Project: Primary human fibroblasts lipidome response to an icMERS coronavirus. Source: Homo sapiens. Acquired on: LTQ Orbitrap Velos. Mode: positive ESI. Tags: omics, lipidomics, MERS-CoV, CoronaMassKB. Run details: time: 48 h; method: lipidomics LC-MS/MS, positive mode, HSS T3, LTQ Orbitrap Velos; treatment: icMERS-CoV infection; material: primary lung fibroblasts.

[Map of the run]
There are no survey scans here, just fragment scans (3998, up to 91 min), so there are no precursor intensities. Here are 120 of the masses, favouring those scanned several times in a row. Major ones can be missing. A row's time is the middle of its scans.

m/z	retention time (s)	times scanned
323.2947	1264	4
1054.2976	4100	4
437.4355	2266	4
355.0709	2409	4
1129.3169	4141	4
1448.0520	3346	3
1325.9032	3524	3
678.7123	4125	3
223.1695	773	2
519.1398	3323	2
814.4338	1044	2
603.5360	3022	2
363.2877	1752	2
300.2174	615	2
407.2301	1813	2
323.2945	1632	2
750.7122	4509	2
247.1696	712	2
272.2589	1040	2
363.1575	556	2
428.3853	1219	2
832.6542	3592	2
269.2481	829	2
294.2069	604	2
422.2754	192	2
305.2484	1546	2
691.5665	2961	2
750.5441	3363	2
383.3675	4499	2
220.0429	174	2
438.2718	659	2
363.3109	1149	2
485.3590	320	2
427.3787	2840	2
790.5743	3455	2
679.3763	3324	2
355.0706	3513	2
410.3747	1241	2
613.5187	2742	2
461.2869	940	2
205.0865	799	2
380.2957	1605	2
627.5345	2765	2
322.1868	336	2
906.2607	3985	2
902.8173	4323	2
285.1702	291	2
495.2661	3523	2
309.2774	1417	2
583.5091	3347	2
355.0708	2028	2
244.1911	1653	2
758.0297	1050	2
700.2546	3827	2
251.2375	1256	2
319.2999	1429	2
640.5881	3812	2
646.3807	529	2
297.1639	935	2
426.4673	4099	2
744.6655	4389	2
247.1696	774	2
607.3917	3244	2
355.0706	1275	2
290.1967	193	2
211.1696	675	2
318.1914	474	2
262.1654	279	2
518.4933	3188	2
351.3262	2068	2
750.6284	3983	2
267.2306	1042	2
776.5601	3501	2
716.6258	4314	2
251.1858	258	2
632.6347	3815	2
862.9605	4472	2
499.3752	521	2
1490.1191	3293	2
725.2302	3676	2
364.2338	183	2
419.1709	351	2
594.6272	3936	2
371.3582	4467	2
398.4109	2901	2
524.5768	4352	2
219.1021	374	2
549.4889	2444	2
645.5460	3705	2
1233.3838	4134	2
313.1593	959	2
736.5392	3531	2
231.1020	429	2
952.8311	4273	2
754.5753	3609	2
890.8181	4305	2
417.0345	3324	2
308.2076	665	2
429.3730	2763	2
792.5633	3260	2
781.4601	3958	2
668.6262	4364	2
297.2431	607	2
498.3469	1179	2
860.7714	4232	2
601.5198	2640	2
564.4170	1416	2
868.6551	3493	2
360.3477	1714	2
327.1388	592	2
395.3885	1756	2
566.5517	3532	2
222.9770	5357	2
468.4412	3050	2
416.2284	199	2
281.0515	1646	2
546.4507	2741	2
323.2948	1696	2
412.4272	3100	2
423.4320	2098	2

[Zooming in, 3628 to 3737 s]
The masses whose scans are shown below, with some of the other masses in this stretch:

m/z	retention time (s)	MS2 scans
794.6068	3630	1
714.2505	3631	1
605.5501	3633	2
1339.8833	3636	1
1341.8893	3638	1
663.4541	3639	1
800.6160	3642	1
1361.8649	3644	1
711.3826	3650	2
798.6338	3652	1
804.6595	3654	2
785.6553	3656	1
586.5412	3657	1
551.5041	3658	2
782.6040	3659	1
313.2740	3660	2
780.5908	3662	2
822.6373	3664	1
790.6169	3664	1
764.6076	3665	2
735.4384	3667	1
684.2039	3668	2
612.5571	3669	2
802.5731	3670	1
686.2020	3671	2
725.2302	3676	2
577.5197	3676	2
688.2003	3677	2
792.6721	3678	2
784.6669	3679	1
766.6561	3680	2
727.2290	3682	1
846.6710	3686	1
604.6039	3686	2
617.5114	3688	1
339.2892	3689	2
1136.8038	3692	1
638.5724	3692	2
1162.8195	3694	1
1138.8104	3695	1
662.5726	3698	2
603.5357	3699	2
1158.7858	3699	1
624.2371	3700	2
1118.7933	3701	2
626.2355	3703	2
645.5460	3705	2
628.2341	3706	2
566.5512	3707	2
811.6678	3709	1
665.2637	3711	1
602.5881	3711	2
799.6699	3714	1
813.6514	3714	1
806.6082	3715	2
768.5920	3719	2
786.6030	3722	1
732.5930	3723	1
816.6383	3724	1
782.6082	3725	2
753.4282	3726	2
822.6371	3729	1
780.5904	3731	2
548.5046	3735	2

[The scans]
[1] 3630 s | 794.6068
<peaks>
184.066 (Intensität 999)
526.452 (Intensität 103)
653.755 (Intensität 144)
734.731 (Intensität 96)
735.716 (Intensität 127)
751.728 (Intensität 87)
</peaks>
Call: Best ion formula, uncertain: C46H85NO7P+.

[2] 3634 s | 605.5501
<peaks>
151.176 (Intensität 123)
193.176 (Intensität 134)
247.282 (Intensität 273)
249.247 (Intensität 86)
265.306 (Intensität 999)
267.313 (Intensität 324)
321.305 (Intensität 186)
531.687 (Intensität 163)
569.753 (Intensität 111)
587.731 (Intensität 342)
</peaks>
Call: The ion is C39H73O4+. This scan alone may not settle the call. Some main peaks are unassigned, so the spectrum may be mixed.

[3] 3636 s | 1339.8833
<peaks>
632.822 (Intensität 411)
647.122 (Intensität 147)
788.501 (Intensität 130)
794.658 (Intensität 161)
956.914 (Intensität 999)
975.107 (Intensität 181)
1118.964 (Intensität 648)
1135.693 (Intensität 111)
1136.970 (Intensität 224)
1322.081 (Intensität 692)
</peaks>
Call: Best ion formula, uncertain: C68H127N2O23+. This ion alone may not settle the call. Some main peaks are unassigned, so the spectrum may be mixed.

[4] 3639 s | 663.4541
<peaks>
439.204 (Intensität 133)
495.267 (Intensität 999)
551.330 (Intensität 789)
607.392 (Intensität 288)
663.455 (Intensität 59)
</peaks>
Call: [M+H]+ of C42H63O4P, probably Tris(2,4-di-tert-butylphenyl)phosphate, CC(C)(C)c1ccc(OP(=O)(Oc2ccc(C(C)(C)C)cc2C(C)(C)C)Oc2ccc(C(C)(C)C)cc2C(C)(C)C)c(C(C)(C)C)c1. Likely class: Organic phosphoric acids and derivatives.
Structure candidates for C42H63O4P [M+H]+, most likely first: Tris(2,4-di-tert-butylphenyl)phosphate, CC(C)(C)c1ccc(OP(=O)(Oc2ccc(C(C)(C)C)cc2C(C)(C)C)Oc2ccc(C(C)(C)C)cc2C(C)(C)C)c(C(C)(C)C)c1 80%; tris(3,5-ditert-butylphenyl) phosphate, CC(C)(C)c1cc(OP(=O)(Oc2cc(C(C)(C)C)cc(C(C)(C)C)c2)Oc2cc(C(C)(C)C)cc(C(C)(C)C)c2)cc(C(C)(C)C)c1 4%; not listed 16%
Fragment ions: m/z 663.455 C42H64O4P+ precursor; m/z 607.392 C38H56O4P+ loss of C4H8; m/z 551.330 C34H48O4P+; m/z 495.267 C30H40O4P+; m/z 439.204 C26H32O4P+

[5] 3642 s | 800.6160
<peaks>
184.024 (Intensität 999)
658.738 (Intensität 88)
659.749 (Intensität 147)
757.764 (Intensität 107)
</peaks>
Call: Best ion formula, uncertain: C45H87NO8P+.
Fragment ions: m/z 184.024 C7H6NO5+

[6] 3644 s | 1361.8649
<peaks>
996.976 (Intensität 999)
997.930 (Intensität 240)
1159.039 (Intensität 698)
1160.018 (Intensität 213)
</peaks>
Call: Best ion formula, uncertain: C68H126N2NaO23+. This scan alone may not settle the call.

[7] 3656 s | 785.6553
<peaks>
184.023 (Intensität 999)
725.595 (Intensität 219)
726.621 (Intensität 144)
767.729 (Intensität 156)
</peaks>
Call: Best ion formula, uncertain: C45H90N2O6P+. This scan alone may not settle the call.

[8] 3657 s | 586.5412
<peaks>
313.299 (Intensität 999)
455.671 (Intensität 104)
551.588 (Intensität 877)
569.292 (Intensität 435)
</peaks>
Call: Best ion formula, uncertain: C35H72NO5+. This scan alone may not settle the call. Some main peaks are unassigned, so the spectrum may be mixed.

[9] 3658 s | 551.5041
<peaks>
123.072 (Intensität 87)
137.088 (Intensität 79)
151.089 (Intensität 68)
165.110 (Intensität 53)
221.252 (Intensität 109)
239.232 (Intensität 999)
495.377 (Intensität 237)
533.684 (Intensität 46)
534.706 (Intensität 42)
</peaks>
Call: The ion is C35H67O4+. This scan alone may not settle the call. Some main peaks are unassigned, so the spectrum may be mixed.

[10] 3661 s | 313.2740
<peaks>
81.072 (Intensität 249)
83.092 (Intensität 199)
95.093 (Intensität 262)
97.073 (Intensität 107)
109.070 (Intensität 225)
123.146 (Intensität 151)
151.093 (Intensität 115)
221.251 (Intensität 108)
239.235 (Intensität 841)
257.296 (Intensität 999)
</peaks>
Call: Best ion formula, uncertain: C19H37O3+. This scan alone may not settle the call. Some main peaks are unassigned, so the spectrum may be mixed.

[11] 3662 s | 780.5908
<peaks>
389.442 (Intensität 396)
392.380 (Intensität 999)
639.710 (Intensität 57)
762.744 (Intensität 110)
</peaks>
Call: Best ion formula, uncertain: C45H83NO7P+. Some main peaks are unassigned, so the spectrum may be mixed.

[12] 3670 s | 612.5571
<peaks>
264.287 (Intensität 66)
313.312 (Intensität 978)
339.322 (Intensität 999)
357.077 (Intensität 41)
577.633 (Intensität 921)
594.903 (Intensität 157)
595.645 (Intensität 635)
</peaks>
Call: Best ion formula, uncertain: C37H74NO5+.

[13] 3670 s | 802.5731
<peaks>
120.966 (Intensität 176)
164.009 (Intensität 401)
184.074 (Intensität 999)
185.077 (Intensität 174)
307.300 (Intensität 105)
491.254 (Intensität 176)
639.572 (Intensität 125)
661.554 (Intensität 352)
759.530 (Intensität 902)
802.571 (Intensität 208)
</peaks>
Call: Best ion formula, uncertain: C45H82NNaO7P+. Likely class: Glycerophospholipids.
Fragment ions: m/z 802.571 C45H82NNaO7P+ precursor; m/z 759.530 C43H77NaO7P+ loss of C2H5N; m/z 661.554 C43H74NaO3+; m/z 491.254 C25H41NaO6P+; m/z 307.300 C21H39O+; m/z 164.009 C2H8NNaO4P+

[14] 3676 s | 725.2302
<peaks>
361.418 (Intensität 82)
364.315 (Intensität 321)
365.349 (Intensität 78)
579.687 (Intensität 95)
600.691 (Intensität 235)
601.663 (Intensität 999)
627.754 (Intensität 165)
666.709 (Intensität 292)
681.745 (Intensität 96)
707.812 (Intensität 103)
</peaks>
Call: Best ion formula, uncertain: C33H41O18+. Some main peaks are unassigned, so the spectrum may be mixed.

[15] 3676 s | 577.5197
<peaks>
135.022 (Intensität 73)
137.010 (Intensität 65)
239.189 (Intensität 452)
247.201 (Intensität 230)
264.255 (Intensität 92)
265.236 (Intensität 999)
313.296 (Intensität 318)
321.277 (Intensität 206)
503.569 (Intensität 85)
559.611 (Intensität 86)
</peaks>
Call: Best ion formula, uncertain: C37H69O4+. This scan alone may not settle the call. Some main peaks are unassigned, so the spectrum may be mixed.

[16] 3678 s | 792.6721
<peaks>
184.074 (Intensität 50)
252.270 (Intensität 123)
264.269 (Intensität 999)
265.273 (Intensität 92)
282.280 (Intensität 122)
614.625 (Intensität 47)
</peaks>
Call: Likely the lipid HexCer 42:2;O2 (C48H91NO8, [M+H-H2O]+).
Fragment ions: m/z 614.625 C42H80NO+; m/z 282.280 C18H36NO+; m/z 264.269 C18H34N+; m/z 252.270 C17H34N+

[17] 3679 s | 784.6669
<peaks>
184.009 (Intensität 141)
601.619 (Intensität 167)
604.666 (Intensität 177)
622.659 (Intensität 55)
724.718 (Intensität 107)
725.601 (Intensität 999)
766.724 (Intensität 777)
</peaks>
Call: The ion is C46H90NO8+. This scan alone may not settle the call. Some main peaks are unassigned, so the spectrum may be mixed.

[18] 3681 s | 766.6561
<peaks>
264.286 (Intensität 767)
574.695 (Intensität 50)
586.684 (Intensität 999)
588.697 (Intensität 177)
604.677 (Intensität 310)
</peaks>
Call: The ion is C46H88NO7+. This scan alone may not settle the call. Some main peaks are unassigned, so the spectrum may be mixed.

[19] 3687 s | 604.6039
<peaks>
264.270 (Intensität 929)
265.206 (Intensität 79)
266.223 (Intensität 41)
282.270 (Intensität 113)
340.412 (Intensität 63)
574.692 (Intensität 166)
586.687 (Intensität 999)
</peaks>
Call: Fragments are those of a ceramide. Mass fits Cer 18:1;O2/22:0, C40H79NO3, as [M+H-H2O]+.

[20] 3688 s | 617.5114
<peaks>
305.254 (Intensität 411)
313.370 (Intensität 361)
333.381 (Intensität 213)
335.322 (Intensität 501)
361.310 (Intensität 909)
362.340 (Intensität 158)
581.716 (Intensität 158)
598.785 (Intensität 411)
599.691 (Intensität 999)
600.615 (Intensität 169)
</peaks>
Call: Best ion formula, uncertain: C37H70NaO5+. This scan alone may not settle the call.

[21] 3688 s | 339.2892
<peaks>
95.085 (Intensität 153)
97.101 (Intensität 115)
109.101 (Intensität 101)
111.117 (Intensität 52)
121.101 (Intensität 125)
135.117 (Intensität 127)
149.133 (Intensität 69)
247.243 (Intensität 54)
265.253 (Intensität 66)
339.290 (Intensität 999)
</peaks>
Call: The ion is C21H39O3+.
Fragment ions: m/z 339.290 C21H39O3+ precursor; m/z 265.253 C18H33O+ loss of C3H6O2; m/z 247.243 C18H31+ loss of C3H8O3; m/z 149.133 C11H17+; m/z 135.117 C10H15+; m/z 121.101 C9H13+; m/z 111.117 C8H15+; m/z 109.101 C8H13+; m/z 97.101 C7H13+; m/z 95.085 C7H11+

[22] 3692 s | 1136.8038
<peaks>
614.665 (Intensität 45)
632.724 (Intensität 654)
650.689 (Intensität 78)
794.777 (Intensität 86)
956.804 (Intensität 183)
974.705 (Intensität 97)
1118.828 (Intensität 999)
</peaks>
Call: Best ion formula, uncertain: C60H114NO18+. This ion alone may not settle the call. Some main peaks are unassigned, so the spectrum may be mixed.

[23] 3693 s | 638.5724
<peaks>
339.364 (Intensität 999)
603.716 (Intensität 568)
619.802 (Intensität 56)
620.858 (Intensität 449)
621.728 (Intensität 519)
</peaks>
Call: The ion is C39H76NO5+. This scan alone may not settle the call. Some main peaks are unassigned, so the spectrum may be mixed.

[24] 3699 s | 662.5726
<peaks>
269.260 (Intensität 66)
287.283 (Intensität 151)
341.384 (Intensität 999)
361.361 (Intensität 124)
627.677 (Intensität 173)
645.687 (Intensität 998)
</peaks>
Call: Best ion formula, uncertain: C41H76NO5+. This scan alone may not settle the call. Some main peaks are unassigned, so the spectrum may be mixed.

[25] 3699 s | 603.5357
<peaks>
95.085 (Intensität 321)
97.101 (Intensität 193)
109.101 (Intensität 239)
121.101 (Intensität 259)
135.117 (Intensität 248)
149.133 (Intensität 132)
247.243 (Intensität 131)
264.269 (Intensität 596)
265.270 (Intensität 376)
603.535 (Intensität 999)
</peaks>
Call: Best ion formula, uncertain: C39H71O4+. This scan alone may not settle the call.
Fragment ions: m/z 603.535 C39H71O4+ precursor; m/z 247.243 C18H31+; m/z 149.133 C11H17+; m/z 135.117 C10H15+; m/z 121.101 C9H13+; m/z 109.101 C8H13+; m/z 97.101 C7H13+; m/z 95.085 C7H11+

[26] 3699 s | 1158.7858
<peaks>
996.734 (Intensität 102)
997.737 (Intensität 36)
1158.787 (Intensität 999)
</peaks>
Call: Tentatively CCCCCCCCCCCCCC=CC(O)C(COC1OC(CO)C(O)C(OC2OC(CO)C(O)C(O)C2O)C1OC1OC(CO)C(O)C(O)C1O)NC(=O)CCCCCCCCCCCCCCCCCCCCCCC or a related isomer (C60H113NO18, [M+Na]+). Likely class: Sphingolipids.
Structure candidates for C60H113NO18 [M+Na]+, most likely first: CCCCCCCCCCCCCC=CC(O)C(COC1OC(CO)C(O)C(OC2OC(CO)C(O)C(O)C2O)C1OC1OC(CO)C(O)C(O)C1O)NC(=O)CCCCCCCCCCCCCCCCCCCCCCC 33%; CCCCCCCCCCCCCC=CC(O)C(COC1OC(COC2OC(CO)C(OC3OC(CO)C(O)C(O)C3O)C(O)C2O)C(O)C(O)C1O)NC(=O)CCCCCCCCCCCCCCCCCCCCCCC 9%; CCCCCCCCCCCCCC=CC(O)C(COC1OC(CO)C(OC2OC(CO)C(OC3OC(CO)C(O)C(O)C3O)C(O)C2O)C(O)C1O)NC(=O)CCCCCCCCCCCCCCCCCCCCCCC 7%; iGb3Cer d18:1/24:0, CCCCCCCCCCCCCC=CC(O)C(COC1OC(CO)C(OC2OC(CO)C(O)C(OC3OC(CO)C(O)C(O)C3O)C2O)C(O)C1O)NC(=O)CCCCCCCCCCCCCCCCCCCCCCC 5%; not listed 46%
Fragment ions: m/z 1158.787 C60H113NNaO18+ precursor; m/z 996.734 C54H103NNaO13+

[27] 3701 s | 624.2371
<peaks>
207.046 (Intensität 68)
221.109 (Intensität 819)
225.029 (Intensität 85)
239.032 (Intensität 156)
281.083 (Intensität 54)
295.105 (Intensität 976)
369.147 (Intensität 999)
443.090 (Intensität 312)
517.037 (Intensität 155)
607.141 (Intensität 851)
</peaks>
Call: Reads as siloxane background ion. This scan alone may not settle the call.

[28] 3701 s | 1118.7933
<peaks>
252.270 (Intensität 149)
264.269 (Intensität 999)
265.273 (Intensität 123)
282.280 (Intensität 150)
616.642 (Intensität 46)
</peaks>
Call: Tentatively CCCCCCCCCCCCCC=CC(O)C(COC1OC(CO)C(OC2OC(CO)C(OC3OC(CO)C(O)C(O)C3O)C(O)C2O)C(O)C1O)NC(=O)CCCCCCCCCCCCCCCCCCCCCCC or a related isomer (C60H113NO18, [M+H-H2O]+). Likely class: Sphingolipids.
Structure candidates for C60H113NO18 [M+H-H2O]+, most likely first: CCCCCCCCCCCCCC=CC(O)C(COC1OC(CO)C(OC2OC(CO)C(OC3OC(CO)C(O)C(O)C3O)C(O)C2O)C(O)C1O)NC(=O)CCCCCCCCCCCCCCCCCCCCCCC 25%; CCCCCCCCCCCCCC=CC(O)C(COC1OC(CO)C(O)C(OC2OC(CO)C(O)C(O)C2O)C1OC1OC(CO)C(O)C(O)C1O)NC(=O)CCCCCCCCCCCCCCCCCCCCCCC 7%; CCCCCCCCCCCCCC=CC(O)C(COC1OC(COC2OC(CO)C(OC3OC(CO)C(O)C(O)C3O)C(O)C2O)C(O)C(O)C1O)NC(=O)CCCCCCCCCCCCCCCCCCCCCCC 6%; iGb3Cer d18:1/24:0, CCCCCCCCCCCCCC=CC(O)C(COC1OC(CO)C(OC2OC(CO)C(O)C(OC3OC(CO)C(O)C(O)C3O)C2O)C(O)C1O)NC(=O)CCCCCCCCCCCCCCCCCCCCCCC 6%; not listed 56%
Fragment ions: m/z 616.642 C42H82NO+; m/z 282.280 C18H36NO+; m/z 264.269 C18H34N+; m/z 252.270 C17H34N+

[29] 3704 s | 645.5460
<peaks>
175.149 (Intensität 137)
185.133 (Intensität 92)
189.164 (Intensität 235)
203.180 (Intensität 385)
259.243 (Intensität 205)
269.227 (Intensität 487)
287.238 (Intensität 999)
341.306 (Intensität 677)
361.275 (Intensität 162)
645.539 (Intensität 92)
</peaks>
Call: Ion C41H73O5+, likely [M+H]+ of C41H72O5; structure open. Likely class: Glycerolipids.
Fragment ions: m/z 645.539 C41H73O5+ precursor; m/z 361.275 C23H37O3+; m/z 341.306 C21H41O3+; m/z 287.238 C20H31O+; m/z 269.227 C20H29+; m/z 259.243 C19H31+; m/z 203.180 C15H23+; m/z 189.164 C14H21+; m/z 185.133 C14H17+; m/z 175.149 C13H19+

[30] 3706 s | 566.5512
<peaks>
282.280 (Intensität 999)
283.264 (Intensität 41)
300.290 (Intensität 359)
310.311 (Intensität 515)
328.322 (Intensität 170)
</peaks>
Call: Ion C36H72NO3+, likely [M+H]+ of C36H71NO3; structure open. Likely class: Fatty Acyls.
Structure candidates for C36H71NO3 [M+H]+, most likely first: N-hexadecanoyl-N-(2-hydroxyethyl)octadecanamide, CCCCCCCCCCCCCCCCCC(=O)N(CCO)C(=O)CCCCCCCCCCCCCCC 6%; CCCCCCCCCCCCCCCCCC(=O)NCCOC(=O)CCCCCCCCCCCCCCC (in silico) 3%; CCCCCCCCCCCCCCCCCC(=O)OCCNC(=O)CCCCCCCCCCCCCCC (in silico) 3%; not listed 88%
Fragment ions: m/z 328.322 C20H42NO2+; m/z 310.311 C20H40NO+; m/z 300.290 C18H38NO2+; m/z 283.264 C18H35O2+; m/z 282.280 C18H36NO+

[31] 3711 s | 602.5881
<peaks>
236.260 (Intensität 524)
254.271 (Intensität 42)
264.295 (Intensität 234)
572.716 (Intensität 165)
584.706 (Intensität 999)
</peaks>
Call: Reads as inorganic or metal-containing ion.

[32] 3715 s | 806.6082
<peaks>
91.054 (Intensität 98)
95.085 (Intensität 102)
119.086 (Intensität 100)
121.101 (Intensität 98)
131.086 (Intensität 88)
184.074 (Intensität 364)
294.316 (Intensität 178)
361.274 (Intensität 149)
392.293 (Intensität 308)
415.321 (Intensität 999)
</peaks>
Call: The ion is C47H85NO7P+. Likely class: Glycerophospholipids.
Fragment ions: m/z 415.321 C27H43O3+; m/z 392.293 C20H43NO4P+; m/z 361.274 C23H37O3+; m/z 294.316 C20H40N+; m/z 184.074 C5H15NO4P+; m/z 131.086 C10H11+; m/z 121.101 C9H13+; m/z 119.086 C9H11+; m/z 95.085 C7H11+; m/z 91.054 C7H7+

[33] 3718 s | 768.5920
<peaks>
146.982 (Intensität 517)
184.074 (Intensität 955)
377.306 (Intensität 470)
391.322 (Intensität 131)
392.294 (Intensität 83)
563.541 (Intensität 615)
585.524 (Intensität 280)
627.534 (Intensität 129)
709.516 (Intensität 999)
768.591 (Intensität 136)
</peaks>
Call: Tentatively the lipid PC 36:2 (C44H84NO8P, [M+H-H2O]+). This scan alone may not settle the call.
Fragment ions: m/z 768.591 C44H83NO7P+ precursor; m/z 709.516 C41H74O7P+ loss of C3H9N; m/z 627.534 C41H71O4+; m/z 585.524 C39H69O3+; m/z 563.541 C37H71O3+; m/z 391.322 C25H43O3+; m/z 377.306 C24H41O3+; m/z 184.074 C5H15NO4P+

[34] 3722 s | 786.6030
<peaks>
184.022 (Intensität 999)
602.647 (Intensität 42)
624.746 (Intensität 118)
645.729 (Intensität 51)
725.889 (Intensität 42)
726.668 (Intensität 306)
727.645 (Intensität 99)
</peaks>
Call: Best ion formula, uncertain: C44H85NO8P+. This scan alone may not settle the call.

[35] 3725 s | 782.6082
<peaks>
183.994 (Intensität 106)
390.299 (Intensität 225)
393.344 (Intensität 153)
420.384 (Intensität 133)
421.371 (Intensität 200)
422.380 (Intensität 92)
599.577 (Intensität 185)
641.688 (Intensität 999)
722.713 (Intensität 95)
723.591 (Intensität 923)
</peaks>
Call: Best ion formula, uncertain: C45H85NO7P+.

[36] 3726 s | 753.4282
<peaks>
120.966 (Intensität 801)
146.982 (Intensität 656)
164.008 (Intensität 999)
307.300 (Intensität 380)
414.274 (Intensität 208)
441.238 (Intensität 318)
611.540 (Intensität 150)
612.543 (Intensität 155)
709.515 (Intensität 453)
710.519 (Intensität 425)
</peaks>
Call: Formula: undetermined. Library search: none.

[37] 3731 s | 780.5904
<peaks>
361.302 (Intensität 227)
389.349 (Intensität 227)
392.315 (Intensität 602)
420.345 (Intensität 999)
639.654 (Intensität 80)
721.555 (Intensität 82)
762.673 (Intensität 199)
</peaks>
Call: Best ion formula, uncertain: C45H83NO7P+. This scan alone may not settle the call.

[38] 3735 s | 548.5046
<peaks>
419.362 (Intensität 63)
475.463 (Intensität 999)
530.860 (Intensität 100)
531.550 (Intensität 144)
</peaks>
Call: Best ion formula, uncertain: C35H66NO3+. This scan alone may not settle the call. Some main peaks are unassigned, so the spectrum may be mixed.

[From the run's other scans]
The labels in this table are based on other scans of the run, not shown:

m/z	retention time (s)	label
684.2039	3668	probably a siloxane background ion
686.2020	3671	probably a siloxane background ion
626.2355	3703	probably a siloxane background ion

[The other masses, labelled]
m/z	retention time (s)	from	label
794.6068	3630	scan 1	tentatively C46H85NO7P+
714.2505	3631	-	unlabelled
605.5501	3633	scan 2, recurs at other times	probably C39H73O4+ (the spectrum may be mixed) (perhaps background, or a peak's tail)
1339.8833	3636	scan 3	tentatively C68H127N2O23+ (the spectrum may be mixed)
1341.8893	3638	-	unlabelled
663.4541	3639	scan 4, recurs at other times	likely Tris(2,4-di-tert-butylphenyl)phosphate, C42H63O4P [M+H]+, usually a lab contaminant (perhaps background, or a peak's tail)
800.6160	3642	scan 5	tentatively C45H87NO8P+
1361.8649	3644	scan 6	tentatively C68H126N2NaO23+
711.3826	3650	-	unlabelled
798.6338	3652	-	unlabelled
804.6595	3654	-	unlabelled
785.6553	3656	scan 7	tentatively C45H90N2O6P+
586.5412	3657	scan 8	tentatively C35H72NO5+ (the spectrum may be mixed)
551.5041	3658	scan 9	probably C35H67O4+ (the spectrum may be mixed)
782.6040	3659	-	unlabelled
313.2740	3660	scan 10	tentatively C19H37O3+ (the spectrum may be mixed)
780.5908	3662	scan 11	tentatively C45H83NO7P+ (the spectrum may be mixed)
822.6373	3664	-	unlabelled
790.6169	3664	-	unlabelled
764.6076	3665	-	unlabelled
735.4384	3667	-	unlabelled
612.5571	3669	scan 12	tentatively C37H74NO5+
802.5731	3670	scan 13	tentatively C45H82NNaO7P+
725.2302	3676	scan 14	tentatively C33H41O18+ (the spectrum may be mixed)
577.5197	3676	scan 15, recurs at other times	tentatively C37H69O4+ (the spectrum may be mixed) (perhaps background, or a peak's tail)
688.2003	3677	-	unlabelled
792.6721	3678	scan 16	likely HexCer 42:2;O2, C48H91NO8 [M+H-H2O]+
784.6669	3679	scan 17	probably C46H90NO8+ (the spectrum may be mixed)
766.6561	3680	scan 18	probably C46H88NO7+ (the spectrum may be mixed)
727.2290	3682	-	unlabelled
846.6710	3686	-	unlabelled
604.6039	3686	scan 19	Cer 18:1;O2/22:0, C40H79NO3 [M+H-H2O]+
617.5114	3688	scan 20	tentatively C37H70NaO5+
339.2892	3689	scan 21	C21H39O3+
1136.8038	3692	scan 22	tentatively C60H114NO18+ (the spectrum may be mixed)
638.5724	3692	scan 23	probably C39H76NO5+ (the spectrum may be mixed)
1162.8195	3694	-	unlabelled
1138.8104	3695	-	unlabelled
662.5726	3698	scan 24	tentatively C41H76NO5+ (the spectrum may be mixed)
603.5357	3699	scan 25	tentatively C39H71O4+
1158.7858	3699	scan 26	tentatively CCCCCCCCCCCCCC=CC(O)C(COC1OC(CO)C(O)C(OC2OC(CO)C(O)C(O)C2O)C1OC1OC(CO)C(O)C(O)C1O)NC(=O)CCCCCCCCCCCCCCCCCCCCCCC or an isomer, C60H113NO18 [M+Na]+
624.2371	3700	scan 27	probably a siloxane background ion
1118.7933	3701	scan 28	tentatively CCCCCCCCCCCCCC=CC(O)C(COC1OC(CO)C(OC2OC(CO)C(OC3OC(CO)C(O)C(O)C3O)C(O)C2O)C(O)C1O)NC(=O)CCCCCCCCCCCCCCCCCCCCCCC or an isomer, C60H113NO18 [M+H-H2O]+
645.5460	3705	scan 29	probably C41H72O5 [M+H]+
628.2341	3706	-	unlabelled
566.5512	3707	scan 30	probably C36H71NO3 [M+H]+
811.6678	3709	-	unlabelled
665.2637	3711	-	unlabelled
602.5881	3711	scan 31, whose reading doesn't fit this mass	unlabelled
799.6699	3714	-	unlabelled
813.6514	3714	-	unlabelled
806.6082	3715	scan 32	C47H85NO7P+
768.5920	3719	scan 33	tentatively PC 36:2, C44H84NO8P [M+H-H2O]+
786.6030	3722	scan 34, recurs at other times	tentatively C44H85NO8P+ (perhaps background, or a peak's tail)
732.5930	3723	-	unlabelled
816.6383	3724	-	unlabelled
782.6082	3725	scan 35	tentatively C45H85NO7P+
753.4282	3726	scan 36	unlabelled
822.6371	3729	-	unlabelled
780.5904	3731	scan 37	tentatively C45H83NO7P+
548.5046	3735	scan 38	tentatively C35H66NO3+ (the spectrum may be mixed)